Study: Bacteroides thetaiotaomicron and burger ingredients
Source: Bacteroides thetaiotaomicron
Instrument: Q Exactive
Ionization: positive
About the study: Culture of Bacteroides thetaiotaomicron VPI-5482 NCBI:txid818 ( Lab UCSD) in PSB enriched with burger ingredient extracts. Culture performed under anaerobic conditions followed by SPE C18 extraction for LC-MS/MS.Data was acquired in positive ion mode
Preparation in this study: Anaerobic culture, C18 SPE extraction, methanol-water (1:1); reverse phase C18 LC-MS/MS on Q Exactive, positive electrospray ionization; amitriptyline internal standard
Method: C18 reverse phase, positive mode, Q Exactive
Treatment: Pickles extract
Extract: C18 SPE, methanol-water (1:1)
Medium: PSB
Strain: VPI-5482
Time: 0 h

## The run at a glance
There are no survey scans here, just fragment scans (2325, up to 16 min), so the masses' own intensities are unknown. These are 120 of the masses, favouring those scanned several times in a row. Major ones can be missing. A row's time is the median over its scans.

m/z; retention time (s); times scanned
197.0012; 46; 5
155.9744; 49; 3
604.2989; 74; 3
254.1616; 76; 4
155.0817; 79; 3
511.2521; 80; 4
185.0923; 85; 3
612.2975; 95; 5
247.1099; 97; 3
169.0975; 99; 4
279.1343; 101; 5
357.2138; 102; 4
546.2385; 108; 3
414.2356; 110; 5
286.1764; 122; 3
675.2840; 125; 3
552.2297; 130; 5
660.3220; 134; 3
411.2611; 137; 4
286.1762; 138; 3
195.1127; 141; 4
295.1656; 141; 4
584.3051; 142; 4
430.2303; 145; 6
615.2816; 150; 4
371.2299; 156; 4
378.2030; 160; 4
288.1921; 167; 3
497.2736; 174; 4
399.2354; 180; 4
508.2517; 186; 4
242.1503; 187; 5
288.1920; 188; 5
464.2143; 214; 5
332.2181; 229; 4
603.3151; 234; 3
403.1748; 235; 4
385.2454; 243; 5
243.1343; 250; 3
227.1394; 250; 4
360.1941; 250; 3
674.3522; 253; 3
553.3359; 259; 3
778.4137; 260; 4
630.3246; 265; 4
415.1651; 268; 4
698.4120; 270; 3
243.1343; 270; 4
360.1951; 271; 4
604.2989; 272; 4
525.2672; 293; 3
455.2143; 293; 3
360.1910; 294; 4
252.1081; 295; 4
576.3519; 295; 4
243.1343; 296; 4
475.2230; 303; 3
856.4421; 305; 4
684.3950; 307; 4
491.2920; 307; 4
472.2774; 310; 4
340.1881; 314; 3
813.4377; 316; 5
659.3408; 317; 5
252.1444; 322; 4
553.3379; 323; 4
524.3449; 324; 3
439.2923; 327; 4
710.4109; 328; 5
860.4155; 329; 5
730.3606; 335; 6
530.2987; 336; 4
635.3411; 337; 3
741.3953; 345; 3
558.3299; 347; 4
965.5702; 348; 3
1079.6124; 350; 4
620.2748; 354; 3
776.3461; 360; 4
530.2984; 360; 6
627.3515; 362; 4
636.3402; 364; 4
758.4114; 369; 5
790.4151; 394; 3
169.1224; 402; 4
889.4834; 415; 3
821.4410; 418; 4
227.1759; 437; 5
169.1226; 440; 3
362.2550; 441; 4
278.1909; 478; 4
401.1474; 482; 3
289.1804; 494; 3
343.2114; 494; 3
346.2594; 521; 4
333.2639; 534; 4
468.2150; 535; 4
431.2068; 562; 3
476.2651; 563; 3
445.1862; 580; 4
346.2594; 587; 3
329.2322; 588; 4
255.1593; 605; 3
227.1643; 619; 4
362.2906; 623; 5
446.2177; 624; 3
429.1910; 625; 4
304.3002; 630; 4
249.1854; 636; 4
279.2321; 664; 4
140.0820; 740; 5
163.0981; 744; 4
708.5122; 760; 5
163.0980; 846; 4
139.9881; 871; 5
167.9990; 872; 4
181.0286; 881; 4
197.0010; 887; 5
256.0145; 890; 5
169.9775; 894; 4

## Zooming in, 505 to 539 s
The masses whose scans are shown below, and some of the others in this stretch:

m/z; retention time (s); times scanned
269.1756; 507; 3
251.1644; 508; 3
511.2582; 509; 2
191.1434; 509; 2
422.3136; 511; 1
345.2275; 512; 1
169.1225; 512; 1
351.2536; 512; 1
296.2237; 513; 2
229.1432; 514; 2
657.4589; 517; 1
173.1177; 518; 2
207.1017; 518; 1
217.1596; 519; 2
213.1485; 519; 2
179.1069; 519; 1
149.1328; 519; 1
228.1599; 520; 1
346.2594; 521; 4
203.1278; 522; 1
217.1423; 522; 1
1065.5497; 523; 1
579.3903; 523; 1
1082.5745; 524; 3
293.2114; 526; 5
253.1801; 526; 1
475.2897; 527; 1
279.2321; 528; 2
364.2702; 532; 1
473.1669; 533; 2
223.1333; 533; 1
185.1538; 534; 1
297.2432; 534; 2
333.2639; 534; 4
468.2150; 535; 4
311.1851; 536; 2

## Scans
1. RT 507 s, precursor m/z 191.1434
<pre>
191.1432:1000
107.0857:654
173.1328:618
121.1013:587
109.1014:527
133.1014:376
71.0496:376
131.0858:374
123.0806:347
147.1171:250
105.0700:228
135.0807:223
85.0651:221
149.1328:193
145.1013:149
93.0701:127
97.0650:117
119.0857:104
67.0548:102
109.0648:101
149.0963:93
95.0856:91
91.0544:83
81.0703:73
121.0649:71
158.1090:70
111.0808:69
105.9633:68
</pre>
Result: Ion formula C13H19O+; adduct and structure open.
Structure candidates for C13H18O [M+H]+, most likely first:
  4-(2,6,6-trimethylcyclohex-2-en-1-ylidene)but-3-en-2-one, CC(=O)C=C=C1C(C)=CCCC1(C)C: 25%
  4-(6,6-dimethyl-2-bicyclo[3.1.1]hept-2-enyl)but-3-en-2-one, CC(=O)C=CC1=CCC2CC1C2(C)C: 7%
  6,10-dimethylundeca-3,5,7,9-tetraen-2-one, CC(=O)C=CC=C(C)C=CC=C(C)C: 4%
  CC(=O)C=CC1=C(C)CC2C1C2(C)C: 4%
  other: 60%
Fragment ions:
  m/z 67.0548 C5H7+ (loss of C8H12O)
  m/z 71.0496 C4H7O+ (loss of C9H12)
  m/z 81.0703 C6H9+ (loss of C7H10O)
  m/z 85.0651 C5H9O+ (loss of C8H10)
  m/z 91.0544 C7H7+ (loss of C6H12O)
  m/z 93.0701 C7H9+ (loss of C6H10O)
  m/z 95.0856 C7H11+ (loss of C6H8O)
  m/z 97.0650 C6H9O+ (loss of C7H10)
  m/z 105.0700 C8H9+ (loss of C5H10O)
  m/z 107.0857 C8H11+ (loss of C5H8O)
  m/z 109.0648 C7H9O+ (loss of C6H10)
  m/z 109.1014 C8H13+ (loss of C5H6O)
  m/z 111.0808 C7H11O+ (loss of C6H8)
  m/z 119.0857 C9H11+ (loss of C4H8O)
  m/z 121.0649 C8H9O+ (loss of C5H10)
  m/z 121.1013 C9H13+ (loss of C4H6O)
  m/z 123.0806 C8H11O+ (loss of C5H8)
  m/z 131.0858 C10H11+ (loss of C3H8O)
  m/z 133.1014 C10H13+ (loss of C3H6O)
  m/z 135.0807 C9H11O+ (loss of C4H8)
  m/z 145.1013 C11H13+ (loss of C2H6O)
  m/z 147.1171 C11H15+ (loss of C2H4O)
  m/z 149.0963 C10H13O+ (loss of C3H6)
  m/z 149.1328 C11H17+ (loss of C2H2O)
  m/z 158.1090 C12H14+•
  m/z 173.1328 C13H17+ (loss of H2O)
  m/z 191.1432 C13H19O+ (precursor)

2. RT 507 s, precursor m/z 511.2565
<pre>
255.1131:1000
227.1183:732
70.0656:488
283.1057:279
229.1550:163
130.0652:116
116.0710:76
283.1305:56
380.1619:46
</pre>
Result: Ion C27H35N4O6+, likely [M+H]+ of C27H34N4O6; structure open.
Fragment ions:
  m/z 70.0656 C4H8N+
  m/z 116.0710 C5H10NO2+
  m/z 130.0652 C9H8N+
  m/z 227.1183 C14H15N2O+
  m/z 229.1550 C11H21N2O3+
  m/z 255.1131 C15H15N2O2+
  m/z 283.1057 C13H17NO6+•
  m/z 380.1619 C21H22N3O4+ (loss of C6H13NO2)

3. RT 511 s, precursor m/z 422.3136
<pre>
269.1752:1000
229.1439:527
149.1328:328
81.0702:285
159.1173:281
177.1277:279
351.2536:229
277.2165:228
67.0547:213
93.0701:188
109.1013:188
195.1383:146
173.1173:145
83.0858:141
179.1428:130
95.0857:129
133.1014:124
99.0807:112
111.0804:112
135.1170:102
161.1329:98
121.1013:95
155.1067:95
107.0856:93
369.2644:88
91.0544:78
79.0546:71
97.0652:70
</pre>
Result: Tentative composition C21H44NO7+. This scan alone may not settle the call.
Fragment ions:
  m/z 67.0547 C5H7+
  m/z 79.0546 C6H7+
  m/z 81.0702 C6H9+
  m/z 83.0858 C6H11+
  m/z 91.0544 C7H7+
  m/z 93.0701 C7H9+
  m/z 95.0857 C7H11+
  m/z 97.0652 C6H9O+
  m/z 99.0807 C6H11O+
  m/z 107.0856 C8H11+
  m/z 109.1013 C8H13+
  m/z 111.0804 C7H11O+
  m/z 121.1013 C9H13+
  m/z 133.1014 C10H13+
  m/z 135.1170 C10H15+
  m/z 149.1328 C11H17+
  m/z 155.1067 C9H15O2+
  m/z 159.1173 C12H15+
  m/z 161.1329 C12H17+
  m/z 173.1173 C9H17O3+
  m/z 177.1277 C12H17O+
  m/z 179.1428 C12H19O+
  m/z 195.1383 C12H19O2+
  m/z 229.1439 C12H21O4+
  m/z 277.2165 C18H29O2+
  m/z 351.2536 C21H35O4+
  m/z 369.2644 C21H37O5+ (loss of 2 H2O + NH3)

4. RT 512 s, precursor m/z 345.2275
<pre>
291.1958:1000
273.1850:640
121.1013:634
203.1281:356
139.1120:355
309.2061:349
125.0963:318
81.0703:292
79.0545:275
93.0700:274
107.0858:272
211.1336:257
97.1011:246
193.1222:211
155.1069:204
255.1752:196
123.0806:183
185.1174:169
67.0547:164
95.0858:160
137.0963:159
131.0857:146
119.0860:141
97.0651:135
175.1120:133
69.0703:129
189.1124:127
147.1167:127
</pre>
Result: Ion C18H33O6+, likely [M+H]+ of C18H32O6; structure open.
Structure candidates for C18H32O6 [M+H]+, most likely first:
  delta14-9-PhytoF, CCC(O)C=CC(O)C1CC(O)C(CCCCCCCC(=O)O)O1: 13%
  FA 18:2+4O, CCC(O)C1CC(O)C(C=CC(O)CCCCCCCC(=O)O)O1: 8%
  delta10-13-PhytoF, CCC1OC(C(O)C=CC(O)CCCCCCCC(=O)O)CC1O: 6%
  delta14-10-PhytoF, CCC(O)C=CC1OC(C(O)CCCCCCCC(=O)O)CC1O: 4%
  other: 69%
Fragment ions:
  m/z 67.0547 C5H7+
  m/z 69.0703 C5H9+
  m/z 79.0545 C6H7+
  m/z 81.0703 C6H9+
  m/z 93.0700 C7H9+
  m/z 95.0858 C7H11+
  m/z 97.0651 C6H9O+
  m/z 97.1011 C7H13+
  m/z 107.0858 C8H11+
  m/z 119.0860 C9H11+
  m/z 121.1013 C9H13+
  m/z 123.0806 C8H11O+
  m/z 125.0963 C8H13O+
  m/z 131.0857 C10H11+
  m/z 137.0963 C9H13O+
  m/z 139.1120 C9H15O+
  m/z 147.1167 C11H15+
  m/z 155.1069 C9H15O2+ (loss of C9H18O4)
  m/z 175.1120 C12H15O+
  m/z 185.1174 C10H17O3+ (loss of C8H16O3)
  m/z 189.1124 C9H17O4+ (loss of C9H16O2)
  m/z 203.1281 C10H19O4+ (loss of C8H14O2)
  m/z 211.1336 C12H19O3+ (loss of C6H14O3)
  m/z 255.1752 C18H23O+
  m/z 273.1850 C18H25O2+
  m/z 291.1958 C18H27O3+ (loss of 3 H2O)
  m/z 309.2061 C18H29O4+ (loss of 2 H2O)

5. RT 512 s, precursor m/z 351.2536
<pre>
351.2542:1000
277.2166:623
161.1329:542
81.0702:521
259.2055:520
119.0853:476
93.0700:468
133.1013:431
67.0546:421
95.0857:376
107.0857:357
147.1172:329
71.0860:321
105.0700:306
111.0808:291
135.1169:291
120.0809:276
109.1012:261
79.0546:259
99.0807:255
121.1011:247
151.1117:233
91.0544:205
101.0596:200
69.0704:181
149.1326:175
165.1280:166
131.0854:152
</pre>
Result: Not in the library, but it fragments like FA 18:3;O offset by +56.0262 = +C3H4O. So [M+H]+ of C21H34O4. The scaffold is a hypothesis.
Fragment ions:
  m/z 67.0546 C5H7+
  m/z 69.0704 C5H9+
  m/z 71.0860 C5H11+
  m/z 79.0546 C6H7+
  m/z 81.0702 C6H9+
  m/z 91.0544 C7H7+
  m/z 93.0700 C7H9+
  m/z 95.0857 C7H11+
  m/z 99.0807 C6H11O+
  m/z 105.0700 C8H9+
  m/z 107.0857 C8H11+
  m/z 109.1012 C8H13+
  m/z 111.0808 C7H11O+
  m/z 119.0853 C9H11+
  m/z 121.1011 C9H13+
  m/z 131.0854 C10H11+
  m/z 133.1013 C10H13+
  m/z 135.1169 C10H15+
  m/z 147.1172 C11H15+
  m/z 149.1326 C11H17+
  m/z 151.1117 C10H15O+
  m/z 161.1329 C12H17+ (loss of C9H18O4)
  m/z 165.1280 C11H17O+ (loss of C10H18O3)
  m/z 277.2166 C18H29O2+ (loss of C3H6O2)
  m/z 351.2542 C21H35O4+ (precursor)

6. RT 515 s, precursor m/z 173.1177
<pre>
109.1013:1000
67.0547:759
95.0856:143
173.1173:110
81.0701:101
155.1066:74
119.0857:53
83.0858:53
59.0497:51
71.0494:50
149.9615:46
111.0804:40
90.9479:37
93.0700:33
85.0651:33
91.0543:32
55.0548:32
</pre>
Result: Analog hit: FA 9:2 | [M+H]+ | delta +18.0106 | +H2O. Ion formula C9H17O3+. Probably water added: a hydrated form, or a less dehydrated ion of the same compound; the site is not known. The scaffold is a hypothesis.
Fragment ions:
  m/z 55.0548 C4H7+ (loss of C5H10O3)
  m/z 59.0497 C3H7O+ (loss of C6H10O2)
  m/z 67.0547 C5H7+ (loss of C4H10O3)
  m/z 71.0494 C4H7O+ (loss of C5H10O2)
  m/z 81.0701 C6H9+ (loss of C3H8O3)
  m/z 83.0858 C6H11+ (loss of C3H6O3)
  m/z 85.0651 C5H9O+ (loss of C4H8O2)
  m/z 91.0543 C7H7+
  m/z 93.0700 C7H9+
  m/z 95.0856 C7H11+ (loss of C2H6O3)
  m/z 109.1013 C8H13+ (loss of CH2O2 + H2O)
  m/z 111.0804 C7H11O+ (loss of C2H6O2)
  m/z 119.0857 C9H11+ (loss of 3 H2O)
  m/z 155.1066 C9H15O2+ (loss of H2O)
  m/z 173.1173 C9H17O3+ (precursor)

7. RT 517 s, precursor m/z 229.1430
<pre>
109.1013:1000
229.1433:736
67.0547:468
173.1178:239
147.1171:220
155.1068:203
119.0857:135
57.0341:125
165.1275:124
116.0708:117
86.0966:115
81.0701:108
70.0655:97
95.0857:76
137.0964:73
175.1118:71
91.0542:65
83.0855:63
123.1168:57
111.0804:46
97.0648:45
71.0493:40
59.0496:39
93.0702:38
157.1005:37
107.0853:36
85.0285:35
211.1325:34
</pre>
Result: Losses from the precursor: CH2O2 + H2O to 165.1275. By mass alone: 173.1178 C9H17O3+, 165.1275 C11H17O+, 155.1068 C9H15O2+, 137.0964 C9H13O+, 123.1168 C9H15+, 109.1013 C8H13+, 95.0857 C7H11+, 86.0966 C5H12N+, 83.0855 C6H11+, 81.0701 C6H9+, 70.0655 C4H8N+, 67.0547 C5H7+, 57.0341 C3H5O+. No confident formula. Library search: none.

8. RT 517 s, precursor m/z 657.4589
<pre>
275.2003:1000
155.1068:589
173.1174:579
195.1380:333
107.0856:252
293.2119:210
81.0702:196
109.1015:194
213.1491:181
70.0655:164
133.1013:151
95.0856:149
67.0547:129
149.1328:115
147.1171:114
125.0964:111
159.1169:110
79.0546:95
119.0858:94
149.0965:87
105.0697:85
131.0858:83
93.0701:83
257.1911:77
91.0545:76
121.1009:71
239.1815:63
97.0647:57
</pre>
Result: By mass alone: 173.1174 C9H17O3+, 159.1169 C12H15+, 155.1068 C9H15O2+, 149.1328 C11H17+, 149.0965 C10H13O+, 147.1171 C11H15+, 133.1013 C10H13+, 131.0858 C10H11+, 125.0964 C8H13O+, 121.1009 C9H13+, 119.0858 C9H11+, 109.1015 C8H13+, 107.0856 C8H11+, 105.0697 C8H9+, 97.0647 C6H9O+, 95.0856 C7H11+, 93.0701 C7H9+, 91.0545 C7H7+, 81.0702 C6H9+, 79.0546 C6H7+, 70.0655 C4H8N+, 67.0547 C5H7+. Possible markers: 70.0655 (proline immonium). Tentative formulas, best first: C37H61N4O6+, score 0.10. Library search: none.

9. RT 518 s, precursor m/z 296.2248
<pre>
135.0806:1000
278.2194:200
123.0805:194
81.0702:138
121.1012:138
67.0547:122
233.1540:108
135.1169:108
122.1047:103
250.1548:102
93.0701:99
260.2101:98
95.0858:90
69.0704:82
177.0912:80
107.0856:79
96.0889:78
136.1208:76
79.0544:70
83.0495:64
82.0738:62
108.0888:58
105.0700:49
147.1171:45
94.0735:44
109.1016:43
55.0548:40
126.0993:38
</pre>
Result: By mass alone: 95.0858 C7H11+, 93.0701 C7H9+, 83.0495 C5H7O+, 81.0702 C6H9+, 79.0544 C6H7+, 69.0704 C5H9+, 67.0547 C5H7+. No confident formula. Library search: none.

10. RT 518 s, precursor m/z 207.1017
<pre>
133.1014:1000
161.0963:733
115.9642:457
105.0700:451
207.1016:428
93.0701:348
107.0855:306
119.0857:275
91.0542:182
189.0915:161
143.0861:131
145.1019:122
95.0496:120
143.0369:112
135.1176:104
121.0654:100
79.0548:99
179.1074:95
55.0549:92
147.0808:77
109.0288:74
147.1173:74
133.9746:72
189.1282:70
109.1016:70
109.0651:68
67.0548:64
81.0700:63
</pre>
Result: Ion formula C12H15O3+; adduct and structure open.
Fragment ions:
  m/z 55.0549 C4H7+ (loss of C8H8O3)
  m/z 67.0548 C5H7+ (loss of C7H8O3)
  m/z 79.0548 C6H7+ (loss of C6H8O3)
  m/z 81.0700 C6H9+ (loss of C6H6O3)
  m/z 91.0542 C7H7+ (loss of C5H8O3)
  m/z 93.0701 C7H9+ (loss of C5H6O3)
  m/z 95.0496 C6H7O+ (loss of C6H8O2)
  m/z 105.0700 C8H9+ (loss of C4H6O3)
  m/z 107.0855 C8H11+ (loss of C4H4O3)
  m/z 109.0288 C6H5O2+ (loss of C6H10O)
  m/z 109.0651 C7H9O+ (loss of C5H6O2)
  m/z 109.1016 C8H13+ (loss of C4H2O3)
  m/z 119.0857 C9H11+ (loss of C3H4O3)
  m/z 121.0654 C8H9O+ (loss of C4H6O2)
  m/z 133.1014 C10H13+ (loss of C2H2O3)
  m/z 135.1176 C10H15+ (loss of C2O3)
  m/z 143.0861 C11H11+ (loss of CH2O2 + H2O)
  m/z 145.1019 C11H13+ (loss of CH2O3)
  m/z 147.0808 C10H11O+ (loss of C2H4O2)
  m/z 161.0963 C11H13O+ (loss of CH2O2)
  m/z 179.1074 C11H15O2+ (loss of CO)
  m/z 189.0915 C12H13O2+ (loss of H2O)
  m/z 207.1016 C12H15O3+ (precursor)

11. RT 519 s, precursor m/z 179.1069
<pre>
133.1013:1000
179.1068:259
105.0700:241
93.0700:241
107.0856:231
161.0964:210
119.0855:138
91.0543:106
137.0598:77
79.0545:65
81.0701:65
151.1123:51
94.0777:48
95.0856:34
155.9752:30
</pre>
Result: Ion C11H15O2+, likely [M+H]+ of C11H14O2; structure open.
Structure candidates, most likely first:
  Loliolide, CC1(C)CC(O)CC2(C)OC(=O)C=C12 as [M+H-H2O]+: 19%
  4a,7-dimethyl-6,8a-dihydro-5H-chromen-2-one, CC1=CC2OC(=O)C=CC2(C)CC1 as [M+H]+: 4%
  other: 77%
Fragment ions:
  m/z 79.0545 C6H7+ (loss of C5H8O2)
  m/z 81.0701 C6H9+ (loss of C5H6O2)
  m/z 91.0543 C7H7+ (loss of C4H8O2)
  m/z 93.0700 C7H9+ (loss of C4H6O2)
  m/z 105.0700 C8H9+ (loss of C3H6O2)
  m/z 107.0856 C8H11+ (loss of C3H4O2)
  m/z 119.0855 C9H11+ (loss of C2H4O2)
  m/z 133.1013 C10H13+ (loss of CH2O2)
  m/z 137.0598 C8H9O2+ (loss of C3H6)
  m/z 151.1123 C10H15O+ (loss of CO)
  m/z 161.0964 C11H13O+ (loss of H2O)
  m/z 179.1068 C11H15O2+ (precursor)

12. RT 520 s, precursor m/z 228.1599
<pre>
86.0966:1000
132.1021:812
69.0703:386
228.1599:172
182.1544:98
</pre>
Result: Ion formula C12H22NO3+; adduct and structure open.
Fragment ions:
  m/z 69.0703 C5H9+ (loss of C7H13NO3)
  m/z 86.0966 C5H12N+ (loss of C7H10O3)
  m/z 132.1021 C6H14NO2+ (loss of C6H8O)
  m/z 182.1544 C11H20NO+ (loss of CH2O2)
  m/z 228.1599 C12H22NO3+ (precursor)

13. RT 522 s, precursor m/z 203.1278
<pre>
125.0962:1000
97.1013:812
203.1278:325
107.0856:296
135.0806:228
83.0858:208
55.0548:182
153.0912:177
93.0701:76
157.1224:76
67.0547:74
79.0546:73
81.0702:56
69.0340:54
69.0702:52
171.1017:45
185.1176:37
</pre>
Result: [M+H]+ of C10H18O4; best candidate, uncertain: COC(=O)CCCCCCCC(=O)O.
Structure candidates for C10H18O4 [M+H]+, most likely first:
  COC(=O)CCCCCCCC(=O)O: 66%
  Sebacic acid, O=C(O)CCCCCCCCC(=O)O: 9%
  other: 25%
Fragment ions:
  m/z 55.0548 C4H7+ (loss of C6H12O4)
  m/z 67.0547 C5H7+ (loss of C5H12O4)
  m/z 69.0340 C4H5O+ (loss of C6H14O3)
  m/z 69.0702 C5H9+ (loss of C5H10O4)
  m/z 79.0546 C6H7+
  m/z 81.0702 C6H9+ (loss of C4H10O4)
  m/z 83.0858 C6H11+ (loss of C4H8O4)
  m/z 93.0701 C7H9+
  m/z 97.1013 C7H13+ (loss of C3H6O4)
  m/z 107.0856 C8H11+
  m/z 125.0962 C8H13O+ (loss of C2H6O3)
  m/z 135.0806 C9H11O+
  m/z 153.0912 C9H13O2+
  m/z 157.1224 C9H17O2+ (loss of CH2O2)
  m/z 171.1017 C9H15O3+ (loss of CH4O)
  m/z 203.1278 C10H19O4+ (precursor)

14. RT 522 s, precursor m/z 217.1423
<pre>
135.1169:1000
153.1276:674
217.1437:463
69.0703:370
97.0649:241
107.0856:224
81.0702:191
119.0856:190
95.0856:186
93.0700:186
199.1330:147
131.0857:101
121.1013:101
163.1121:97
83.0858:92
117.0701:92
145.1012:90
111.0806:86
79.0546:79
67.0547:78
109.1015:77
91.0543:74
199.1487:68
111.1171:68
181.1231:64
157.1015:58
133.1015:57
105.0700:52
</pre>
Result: By mass alone: 153.1276 C10H17O+, 111.1171 C8H15+, 111.0806 C7H11O+, 109.1015 C8H13+, 97.0649 C6H9O+, 95.0856 C7H11+, 83.0858 C6H11+, 81.0702 C6H9+, 69.0703 C5H9+, 67.0547 C5H7+. No confident formula. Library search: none.

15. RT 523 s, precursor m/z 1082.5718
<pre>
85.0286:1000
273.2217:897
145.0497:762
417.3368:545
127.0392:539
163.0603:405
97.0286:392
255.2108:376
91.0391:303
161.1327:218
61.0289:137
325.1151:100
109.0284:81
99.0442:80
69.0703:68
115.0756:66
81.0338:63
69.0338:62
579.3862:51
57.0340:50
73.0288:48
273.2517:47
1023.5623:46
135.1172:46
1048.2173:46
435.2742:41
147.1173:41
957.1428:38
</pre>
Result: [M+NH4]+ of C51H84O23; a weak lead is CC1CCC2(OC1)OC1CC3C4CCC5CC(OC6OC(CO)C(OC7OC(COC8OC(CO)C(O)C(O)C8O)C(O)C(O)C7OC7OC(CO)C(O)C(O)C7O)C(O)C6O)CCC5(C)C4CCC3(C)C1C2C or something close to it.
Fragment ions:
  m/z 57.0340 C3H5O+
  m/z 61.0289 C2H5O2+
  m/z 69.0338 C4H5O+
  m/z 69.0703 C5H9+
  m/z 73.0288 C3H5O2+
  m/z 81.0338 C5H5O+
  m/z 85.0286 C4H5O2+
  m/z 91.0391 C3H7O3+
  m/z 97.0286 C5H5O2+
  m/z 99.0442 C5H7O2+
  m/z 109.0284 C6H5O2+
  m/z 115.0756 C6H11O2+
  m/z 127.0392 C6H7O3+
  m/z 135.1172 C10H15+
  m/z 145.0497 C6H9O4+
  m/z 147.1173 C11H15+
  m/z 161.1327 C12H17+
  m/z 163.0603 C6H11O5+
  m/z 255.2108 C19H27+
  m/z 273.2217 C19H29O+
  m/z 417.3368 C27H45O3+
  m/z 435.2742 C25H39O6+

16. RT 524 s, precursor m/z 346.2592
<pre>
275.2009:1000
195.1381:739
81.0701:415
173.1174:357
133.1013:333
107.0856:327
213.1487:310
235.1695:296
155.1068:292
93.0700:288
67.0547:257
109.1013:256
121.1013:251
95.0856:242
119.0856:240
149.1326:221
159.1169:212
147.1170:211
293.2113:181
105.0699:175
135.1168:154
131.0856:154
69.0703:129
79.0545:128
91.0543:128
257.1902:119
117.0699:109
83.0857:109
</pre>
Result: Ion C18H36NO5+, likely [M+NH4]+ of C18H32O5; structure open.
Fragment ions:
  m/z 67.0547 C5H7+
  m/z 69.0703 C5H9+
  m/z 79.0545 C6H7+
  m/z 81.0701 C6H9+
  m/z 83.0857 C6H11+
  m/z 91.0543 C7H7+
  m/z 93.0700 C7H9+
  m/z 95.0856 C7H11+
  m/z 105.0699 C8H9+
  m/z 107.0856 C8H11+
  m/z 109.1013 C8H13+
  m/z 117.0699 C9H9+
  m/z 119.0856 C9H11+
  m/z 121.1013 C9H13+
  m/z 131.0856 C10H11+
  m/z 133.1013 C10H13+
  m/z 135.1168 C10H15+
  m/z 147.1170 C11H15+
  m/z 149.1326 C11H17+
  m/z 155.1068 C9H15O2+ (loss of C9H21NO3)
  m/z 159.1169 C12H15+
  m/z 173.1174 C9H17O3+ (loss of C9H19NO2)
  m/z 213.1487 C12H21O3+ (loss of C6H15NO2)
  m/z 235.1695 C15H23O2+
  m/z 257.1902 C18H25O+
  m/z 275.2009 C18H27O2+
  m/z 293.2113 C18H29O3+ (loss of 2 H2O + NH3)

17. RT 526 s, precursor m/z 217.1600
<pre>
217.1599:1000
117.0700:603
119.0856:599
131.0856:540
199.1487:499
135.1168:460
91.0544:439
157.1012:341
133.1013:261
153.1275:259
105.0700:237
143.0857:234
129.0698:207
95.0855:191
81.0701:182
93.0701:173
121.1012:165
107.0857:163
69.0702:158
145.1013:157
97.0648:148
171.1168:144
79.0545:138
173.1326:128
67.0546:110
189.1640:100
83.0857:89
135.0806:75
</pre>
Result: Ion formula C15H21O+; adduct and structure open.
Fragment ions:
  m/z 67.0546 C5H7+ (loss of C10H14O)
  m/z 69.0702 C5H9+ (loss of C10H12O)
  m/z 79.0545 C6H7+ (loss of C9H14O)
  m/z 81.0701 C6H9+ (loss of C9H12O)
  m/z 83.0857 C6H11+ (loss of C9H10O)
  m/z 91.0544 C7H7+ (loss of C8H14O)
  m/z 93.0701 C7H9+ (loss of C8H12O)
  m/z 95.0855 C7H11+ (loss of C8H10O)
  m/z 97.0648 C6H9O+ (loss of C9H12)
  m/z 105.0700 C8H9+ (loss of C7H12O)
  m/z 107.0857 C8H11+ (loss of C7H10O)
  m/z 117.0700 C9H9+ (loss of C6H12O)
  m/z 119.0856 C9H11+ (loss of C6H10O)
  m/z 121.1012 C9H13+ (loss of C6H8O)
  m/z 129.0698 C10H9+ (loss of C5H12O)
  m/z 131.0856 C10H11+ (loss of C5H10O)
  m/z 133.1013 C10H13+ (loss of C5H8O)
  m/z 135.0806 C9H11O+ (loss of C6H10)
  m/z 135.1168 C10H15+ (loss of C5H6O)
  m/z 143.0857 C11H11+ (loss of C4H10O)
  m/z 145.1013 C11H13+ (loss of C4H8O)
  m/z 153.1275 C10H17O+ (loss of C5H4)
  m/z 157.1012 C12H13+ (loss of C3H8O)
  m/z 171.1168 C13H15+ (loss of C2H6O)
  m/z 173.1326 C13H17+ (loss of C2H4O)
  m/z 189.1640 C14H21+ (loss of CO)
  m/z 199.1487 C15H19+ (loss of H2O)
  m/z 217.1599 C15H21O+ (precursor)

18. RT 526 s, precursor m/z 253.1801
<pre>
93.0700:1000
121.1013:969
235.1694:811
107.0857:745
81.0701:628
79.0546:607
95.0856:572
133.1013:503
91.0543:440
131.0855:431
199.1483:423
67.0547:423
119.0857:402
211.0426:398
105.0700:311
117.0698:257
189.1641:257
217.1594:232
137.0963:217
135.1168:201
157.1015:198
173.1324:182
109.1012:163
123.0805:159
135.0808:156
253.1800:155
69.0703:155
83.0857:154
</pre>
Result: Ion formula C15H25O3+; adduct and structure open.
Fragment ions:
  m/z 67.0547 C5H7+ (loss of C10H18O3)
  m/z 69.0703 C5H9+ (loss of C10H16O3)
  m/z 79.0546 C6H7+ (loss of C9H18O3)
  m/z 81.0701 C6H9+ (loss of C9H16O3)
  m/z 83.0857 C6H11+ (loss of C9H14O3)
  m/z 91.0543 C7H7+ (loss of C8H18O3)
  m/z 93.0700 C7H9+ (loss of C8H16O3)
  m/z 95.0856 C7H11+ (loss of C8H14O3)
  m/z 105.0700 C8H9+ (loss of C7H16O3)
  m/z 107.0857 C8H11+ (loss of C7H14O3)
  m/z 109.1012 C8H13+ (loss of C7H12O3)
  m/z 117.0698 C9H9+
  m/z 119.0857 C9H11+ (loss of C6H14O3)
  m/z 121.1013 C9H13+ (loss of C6H12O3)
  m/z 123.0805 C8H11O+ (loss of C7H14O2)
  m/z 131.0855 C10H11+
  m/z 133.1013 C10H13+ (loss of C5H12O3)
  m/z 135.0808 C9H11O+ (loss of C6H14O2)
  m/z 135.1168 C10H15+ (loss of C5H10O3)
  m/z 137.0963 C9H13O+ (loss of C6H12O2)
  m/z 157.1015 C12H13+
  m/z 173.1324 C13H17+
  m/z 189.1641 C14H21+ (loss of CH2O2 + H2O)
  m/z 199.1483 C15H19+ (loss of 3 H2O)
  m/z 217.1594 C15H21O+ (loss of 2 H2O)
  m/z 235.1694 C15H23O2+ (loss of H2O)
  m/z 253.1800 C15H25O3+ (precursor)

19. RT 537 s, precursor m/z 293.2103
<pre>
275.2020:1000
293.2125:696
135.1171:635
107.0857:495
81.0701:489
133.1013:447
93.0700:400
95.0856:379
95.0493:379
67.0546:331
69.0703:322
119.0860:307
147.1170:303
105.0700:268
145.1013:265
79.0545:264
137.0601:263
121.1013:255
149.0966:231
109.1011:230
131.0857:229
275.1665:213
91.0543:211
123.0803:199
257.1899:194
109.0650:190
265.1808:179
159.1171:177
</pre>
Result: Ion formula C18H29O3+; adduct and structure open. This scan alone may not settle the call.
Fragment ions:
  m/z 67.0546 C5H7+
  m/z 69.0703 C5H9+
  m/z 79.0545 C6H7+
  m/z 81.0701 C6H9+
  m/z 91.0543 C7H7+
  m/z 93.0700 C7H9+
  m/z 95.0493 C6H7O+ (loss of C12H22O2)
  m/z 95.0856 C7H11+ (loss of C11H18O3)
  m/z 105.0700 C8H9+ (loss of C10H20O3)
  m/z 107.0857 C8H11+ (loss of C10H18O3)
  m/z 109.0650 C7H9O+ (loss of C11H20O2)
  m/z 109.1011 C8H13+ (loss of C10H16O3)
  m/z 119.0860 C9H11+ (loss of C9H18O3)
  m/z 121.1013 C9H13+ (loss of C9H16O3)
  m/z 123.0803 C8H11O+ (loss of C10H18O2)
  m/z 131.0857 C10H11+ (loss of C8H18O3)
  m/z 133.1013 C10H13+ (loss of C8H16O3)
  m/z 135.1171 C10H15+ (loss of C8H14O3)
  m/z 137.0601 C8H9O2+ (loss of C10H20O)
  m/z 145.1013 C11H13+ (loss of C7H16O3)
  m/z 147.1170 C11H15+ (loss of C7H14O3)
  m/z 149.0966 C10H13O+ (loss of C8H16O2)
  m/z 159.1171 C12H15+ (loss of C6H14O3)
  m/z 257.1899 C18H25O+ (loss of 2 H2O)
  m/z 265.1808 C16H25O3+ (loss of C2H4)
  m/z 293.2125 C18H29O3+ (precursor)

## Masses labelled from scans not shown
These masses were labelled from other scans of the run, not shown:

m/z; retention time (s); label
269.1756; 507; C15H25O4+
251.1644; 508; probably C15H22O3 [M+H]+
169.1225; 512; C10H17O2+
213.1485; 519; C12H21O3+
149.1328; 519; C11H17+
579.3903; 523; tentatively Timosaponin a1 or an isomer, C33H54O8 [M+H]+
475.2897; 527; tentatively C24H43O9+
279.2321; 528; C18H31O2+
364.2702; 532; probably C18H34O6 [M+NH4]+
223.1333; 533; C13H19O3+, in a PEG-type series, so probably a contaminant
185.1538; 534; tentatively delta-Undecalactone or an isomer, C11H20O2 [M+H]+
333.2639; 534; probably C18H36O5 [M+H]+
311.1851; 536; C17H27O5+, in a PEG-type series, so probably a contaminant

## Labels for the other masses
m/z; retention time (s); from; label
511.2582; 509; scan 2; probably C27H34N4O6 [M+H]+
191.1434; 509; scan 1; C13H19O+
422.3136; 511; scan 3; tentatively C21H44NO7+
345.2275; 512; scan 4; probably C18H32O6 [M+H]+
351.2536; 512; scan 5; probably C21H34O4 [M+H]+
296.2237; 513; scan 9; unassigned
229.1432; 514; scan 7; unassigned
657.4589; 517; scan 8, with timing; probably [2M+H]+ of the molecule that gives 346.2594 (C18H32O5)
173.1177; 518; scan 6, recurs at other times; C9H17O3+ (perhaps background, or a peak's tail)
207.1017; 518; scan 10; C12H15O3+
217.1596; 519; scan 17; C15H21O+
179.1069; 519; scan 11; probably C11H14O2 [M+H]+, in a PEG-type series, so probably a contaminant
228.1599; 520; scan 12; C12H22NO3+
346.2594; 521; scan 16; probably C18H32O5 [M+NH4]+
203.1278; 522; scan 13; tentatively COC(=O)CCCCCCCC(=O)O, C10H18O4 [M+H]+
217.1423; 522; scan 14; unassigned
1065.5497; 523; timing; probably [M+H]+ of the molecule that gives 1082.5745 (C51H84O23)
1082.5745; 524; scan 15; tentatively CC1CCC2(OC1)OC1CC3C4CCC5CC(OC6OC(CO)C(OC7OC(COC8OC(CO)C(O)C(O)C8O)C(O)C(O)C7OC7OC(CO)C(O)C(O)C7O)C(O)C6O)CCC5(C)C4CCC3(C)C1C2C or an isomer, C51H84O23 [M+NH4]+
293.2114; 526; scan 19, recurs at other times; probably C18H29O3+ (perhaps background, or a peak's tail)
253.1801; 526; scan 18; C15H25O3+
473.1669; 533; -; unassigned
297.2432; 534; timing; probably [M+H-2H2O]+ of the molecule that gives 333.2639 (C18H36O5)
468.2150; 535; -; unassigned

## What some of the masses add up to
- At 521 s, 2 masses probably come from one molecule, C18H32O5: 346.2594 [M+NH4]+ and 657.4589 [2M+H]+.
- At 524 s, 2 masses probably come from one molecule, tentatively CC1CCC2(OC1)OC1CC3C4CCC5CC(OC6OC(CO)C(OC7OC(COC8OC(CO)C(O)C(O)C8O)C(O)C(O)C7OC7OC(CO)C(O)C(O)C7O)C(O)C6O)CCC5(C)C4CCC3(C)C1C2C or an isomer (C51H84O23): 1082.5745 [M+NH4]+ and 1065.5497 [M+H]+.
- At 534 s, 2 masses probably come from one molecule, C18H36O5: 333.2639 [M+H]+ and 297.2432 [M+H-2H2O]+.